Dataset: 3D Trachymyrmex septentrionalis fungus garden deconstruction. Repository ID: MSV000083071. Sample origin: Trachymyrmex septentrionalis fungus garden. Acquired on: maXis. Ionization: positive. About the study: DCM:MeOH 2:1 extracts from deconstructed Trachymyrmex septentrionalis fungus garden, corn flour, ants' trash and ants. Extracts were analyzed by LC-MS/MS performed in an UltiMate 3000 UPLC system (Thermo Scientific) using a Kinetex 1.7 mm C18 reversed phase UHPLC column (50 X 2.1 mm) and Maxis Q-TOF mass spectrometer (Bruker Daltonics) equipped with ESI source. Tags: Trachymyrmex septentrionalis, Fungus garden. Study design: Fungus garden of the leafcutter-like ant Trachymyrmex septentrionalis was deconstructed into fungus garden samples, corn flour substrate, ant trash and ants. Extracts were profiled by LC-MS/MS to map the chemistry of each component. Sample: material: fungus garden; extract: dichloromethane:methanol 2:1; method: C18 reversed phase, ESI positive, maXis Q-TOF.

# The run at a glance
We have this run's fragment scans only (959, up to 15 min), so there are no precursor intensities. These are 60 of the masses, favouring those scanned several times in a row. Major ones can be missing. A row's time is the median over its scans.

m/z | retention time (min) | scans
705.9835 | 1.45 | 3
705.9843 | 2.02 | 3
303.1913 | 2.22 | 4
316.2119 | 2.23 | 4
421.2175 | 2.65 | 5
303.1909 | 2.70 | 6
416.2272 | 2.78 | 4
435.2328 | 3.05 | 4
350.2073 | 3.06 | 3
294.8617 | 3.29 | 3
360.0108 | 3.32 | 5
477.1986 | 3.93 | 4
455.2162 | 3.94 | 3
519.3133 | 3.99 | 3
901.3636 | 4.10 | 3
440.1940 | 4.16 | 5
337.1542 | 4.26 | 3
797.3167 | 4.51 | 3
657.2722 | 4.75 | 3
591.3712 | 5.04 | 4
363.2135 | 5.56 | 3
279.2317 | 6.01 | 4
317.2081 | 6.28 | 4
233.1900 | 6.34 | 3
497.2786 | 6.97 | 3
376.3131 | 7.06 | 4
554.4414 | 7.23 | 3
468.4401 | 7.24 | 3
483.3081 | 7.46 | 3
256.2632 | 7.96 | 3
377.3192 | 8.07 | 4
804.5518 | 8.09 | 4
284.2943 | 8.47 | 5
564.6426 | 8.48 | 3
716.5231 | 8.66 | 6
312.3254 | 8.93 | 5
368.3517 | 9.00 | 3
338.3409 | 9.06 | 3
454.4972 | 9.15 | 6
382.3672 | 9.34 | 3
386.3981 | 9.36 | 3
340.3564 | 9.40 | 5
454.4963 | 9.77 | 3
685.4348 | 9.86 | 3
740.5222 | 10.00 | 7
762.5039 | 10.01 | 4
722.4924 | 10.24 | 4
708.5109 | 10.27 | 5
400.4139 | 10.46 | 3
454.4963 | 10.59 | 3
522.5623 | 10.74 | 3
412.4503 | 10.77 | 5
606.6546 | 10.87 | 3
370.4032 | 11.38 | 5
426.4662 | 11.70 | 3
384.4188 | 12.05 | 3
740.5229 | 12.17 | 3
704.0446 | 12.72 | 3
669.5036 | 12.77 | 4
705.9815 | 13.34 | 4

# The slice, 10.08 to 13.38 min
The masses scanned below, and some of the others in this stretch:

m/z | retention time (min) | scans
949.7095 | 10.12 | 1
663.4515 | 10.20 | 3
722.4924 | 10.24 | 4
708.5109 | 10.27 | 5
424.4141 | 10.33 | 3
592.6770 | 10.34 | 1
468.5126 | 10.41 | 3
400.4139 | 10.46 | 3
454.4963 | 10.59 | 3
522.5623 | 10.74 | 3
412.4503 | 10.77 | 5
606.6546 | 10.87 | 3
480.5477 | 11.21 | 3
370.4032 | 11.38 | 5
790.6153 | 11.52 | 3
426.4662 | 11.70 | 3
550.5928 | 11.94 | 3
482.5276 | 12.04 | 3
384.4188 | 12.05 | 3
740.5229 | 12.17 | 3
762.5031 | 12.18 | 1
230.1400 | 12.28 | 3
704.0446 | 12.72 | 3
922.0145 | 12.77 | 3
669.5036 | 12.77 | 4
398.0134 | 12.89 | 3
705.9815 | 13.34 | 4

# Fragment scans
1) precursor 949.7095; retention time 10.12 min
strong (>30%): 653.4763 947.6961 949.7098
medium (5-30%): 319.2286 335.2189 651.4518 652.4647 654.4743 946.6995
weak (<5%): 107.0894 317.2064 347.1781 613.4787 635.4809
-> Tentative composition C57H98NaO9+.

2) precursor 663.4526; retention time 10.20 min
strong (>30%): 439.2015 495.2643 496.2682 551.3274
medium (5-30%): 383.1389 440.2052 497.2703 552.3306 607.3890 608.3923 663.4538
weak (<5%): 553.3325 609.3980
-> [M+H]+, C42H63O4P, CC(C)(C)c1ccc(OP(=O)(Oc2ccc(C(C)(C)C)cc2C(C)(C)C)Oc2ccc(C(C)(C)C)cc2C(C)(C)C)c(C(C)(C)C)c1, Tris(2,4-di-tert-butylphenyl)phosphate [level 2]. Class: Organic phosphoric acids and derivatives.
Peaks: 663.4538 C42H64O4P+ (precursor); 607.3890 C38H56O4P+ (C4H8 lost); 551.3274 C34H48O4P+; 495.2643 C30H40O4P+

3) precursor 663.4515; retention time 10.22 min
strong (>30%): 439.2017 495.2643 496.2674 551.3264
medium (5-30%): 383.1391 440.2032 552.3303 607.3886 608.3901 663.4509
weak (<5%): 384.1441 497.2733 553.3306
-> [M+H]+ of Tris(2,4-di-tert-butylphenyl)phosphate (C42H63O4P); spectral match. CC(C)(C)c1ccc(OP(=O)(Oc2ccc(C(C)(C)C)cc2C(C)(C)C)Oc2ccc(C(C)(C)C)cc2C(C)(C)C)c(C(C)(C)C)c1. Belongs to Organic acids and derivatives > Organic phosphoric acids and derivatives.
Peaks: 663.4509 C42H64O4P+ (precursor); 495.2643 C30H40O4P+

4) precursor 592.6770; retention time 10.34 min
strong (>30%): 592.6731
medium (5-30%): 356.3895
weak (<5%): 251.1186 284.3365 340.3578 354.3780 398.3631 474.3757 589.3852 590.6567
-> Ion formula C41H86N+; adduct and structure open. A better scan would help confirm this.

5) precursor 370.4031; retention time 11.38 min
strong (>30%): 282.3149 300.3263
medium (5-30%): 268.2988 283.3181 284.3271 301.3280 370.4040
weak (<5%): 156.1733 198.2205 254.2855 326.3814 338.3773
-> Ion formula C24H52NO+; adduct and structure open. Confidence 0.99. Likely class: Organonitrogen compounds.
Peaks: 370.4040 C24H52NO+ (precursor); 300.3263 C19H42NO+ (C5H10 lost); 282.3149 C19H40N+ (C5H12O lost)

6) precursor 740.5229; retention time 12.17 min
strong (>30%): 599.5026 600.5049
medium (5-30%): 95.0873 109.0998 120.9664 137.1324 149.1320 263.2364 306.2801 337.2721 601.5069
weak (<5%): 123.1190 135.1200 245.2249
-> [M+H]+ of PE 36:4, C41H74NO8P (rule-based lipid annotation).
Peaks: 599.5026 C39H67O4+; 306.2801 C20H36NO+; 263.2364 C18H31O+; 149.1320 C11H17+; 137.1324 C10H17+

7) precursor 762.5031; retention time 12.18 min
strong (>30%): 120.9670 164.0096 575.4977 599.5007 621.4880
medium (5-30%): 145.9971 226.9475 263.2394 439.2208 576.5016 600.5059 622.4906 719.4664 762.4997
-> Appears at about the same time as scan 6, and the two masses fit one molecule, C41H74NO8P, as [M+H]+ there and [M+Na]+ here. So this ion is probably C41H74NNaO8P+.
Peaks: 762.4997 C41H74NNaO8P+ (precursor); 719.4664 C39H69NaO8P+ (C2H5N lost); 263.2394 C18H31O+; 164.0096 C2H8NNaO4P+

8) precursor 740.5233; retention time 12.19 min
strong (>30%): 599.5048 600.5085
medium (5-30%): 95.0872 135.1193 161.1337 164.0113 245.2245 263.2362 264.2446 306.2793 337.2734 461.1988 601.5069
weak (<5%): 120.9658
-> [M+H]+ of PE 36:4, C41H74NO8P (rule-based lipid annotation).
Peaks: 599.5048 C39H67O4+; 337.2734 C21H37O3+; 306.2793 C20H36NO+; 263.2362 C18H31O+; 164.0113 C4H7NO4P+; 161.1337 C12H17+

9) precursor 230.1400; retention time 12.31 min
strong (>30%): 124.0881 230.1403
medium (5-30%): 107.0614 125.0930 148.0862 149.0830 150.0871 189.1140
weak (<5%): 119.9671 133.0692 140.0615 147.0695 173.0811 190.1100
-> Ion formula C12H16N5+; adduct and structure open. Confidence 1.00. Likely class: Diazines.
Peaks: 230.1403 C12H16N5+ (precursor); 190.1100 C9H12N5+ (C3H4 lost); 189.1140 C10H13N4+ (C2H3N lost); 149.0830 C7H9N4+ (C5H7N lost); 124.0881 C6H10N3+; 107.0614 C6H7N2+

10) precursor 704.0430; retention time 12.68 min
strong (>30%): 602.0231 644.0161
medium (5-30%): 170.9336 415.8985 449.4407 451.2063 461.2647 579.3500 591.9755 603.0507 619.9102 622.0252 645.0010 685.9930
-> C19H22ClF3N3O20+ fits the precursor's mass; [M+H]+ of C19H21ClF3N3O20. Structure not assigned.
Peaks: 645.0010 C18H17ClF3O20+ (CH5N3 lost); 644.0161 C18H18ClF3NO19+ (CH4N2O lost); 603.0507 C16H22ClF2N2O18+; 170.9336 C2ClO7+

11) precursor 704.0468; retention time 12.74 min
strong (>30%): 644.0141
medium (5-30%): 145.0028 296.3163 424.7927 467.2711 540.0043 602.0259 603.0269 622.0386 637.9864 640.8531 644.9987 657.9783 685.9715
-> Formula C19H21ClF3N3O20 ([M+H]+), rings plus double bonds: 9. No structure assigned.
Peaks: 657.9783 C17H14ClF3N2O20+•; 644.9987 C18H17ClF3O20+ (CH5N3 lost); 644.0141 C18H18ClF3NO19+ (CH4N2O lost); 145.0028 C4H5ClF3+

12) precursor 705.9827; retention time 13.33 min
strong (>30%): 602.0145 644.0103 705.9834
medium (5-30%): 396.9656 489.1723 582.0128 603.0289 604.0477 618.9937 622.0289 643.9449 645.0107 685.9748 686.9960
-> C19H22FKNO20S2+ fits the precursor's mass; [M+K]+ of C19H22FNO20S2. Structure not assigned.
Peaks: 705.9834 C19H22FKNO20S2+ (precursor); 685.9748 C19H21KNO20S2+ (HF lost); 644.0103 C19H22FKO19S+•; 643.9449 C17H16FKNO18S2+ (C2H6O2 lost); 622.0289 C19H21KNO20+ (HFS2 lost); 618.9937 C18H19O20S2+ (CH3FKN lost); 604.0477 C18H22NO20S+

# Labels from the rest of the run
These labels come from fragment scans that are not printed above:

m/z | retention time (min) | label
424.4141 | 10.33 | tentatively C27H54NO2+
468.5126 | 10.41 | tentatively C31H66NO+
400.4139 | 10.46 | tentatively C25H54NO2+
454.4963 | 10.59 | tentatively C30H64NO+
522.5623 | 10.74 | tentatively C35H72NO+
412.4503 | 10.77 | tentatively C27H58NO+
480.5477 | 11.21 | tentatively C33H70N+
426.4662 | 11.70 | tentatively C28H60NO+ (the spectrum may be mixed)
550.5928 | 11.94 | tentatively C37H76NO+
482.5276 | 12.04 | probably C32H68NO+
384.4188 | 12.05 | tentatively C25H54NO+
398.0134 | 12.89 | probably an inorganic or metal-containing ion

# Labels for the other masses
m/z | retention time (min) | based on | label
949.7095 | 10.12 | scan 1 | tentatively C57H98NaO9+
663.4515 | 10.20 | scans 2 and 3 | putatively Tris(2,4-di-tert-butylphenyl)phosphate, C42H63O4P [M+H]+, usually a lab contaminant
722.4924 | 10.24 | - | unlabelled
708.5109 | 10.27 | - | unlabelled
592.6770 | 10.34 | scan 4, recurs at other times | probably C41H86N+ (perhaps background, or a peak's tail)
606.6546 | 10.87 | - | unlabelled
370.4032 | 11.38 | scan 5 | C24H52NO+
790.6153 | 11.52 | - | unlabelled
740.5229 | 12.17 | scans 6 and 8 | PE 36:4, C41H74NO8P [M+H]+
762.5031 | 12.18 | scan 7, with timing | probably [M+Na]+ of the molecule that gives 740.5229 (PE 36:4)
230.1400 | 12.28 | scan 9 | C12H16N5+
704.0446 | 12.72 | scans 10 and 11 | probably C19H21ClF3N3O20 [M+H]+
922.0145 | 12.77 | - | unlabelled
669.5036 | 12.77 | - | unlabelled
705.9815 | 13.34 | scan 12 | probably C19H22FNO20S2 [M+K]+

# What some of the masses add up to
- At 12.17 min, 2 masses probably come from one molecule, PE 36:4 (C41H74NO8P): 740.5229 [M+H]+ and 762.5031 [M+Na]+.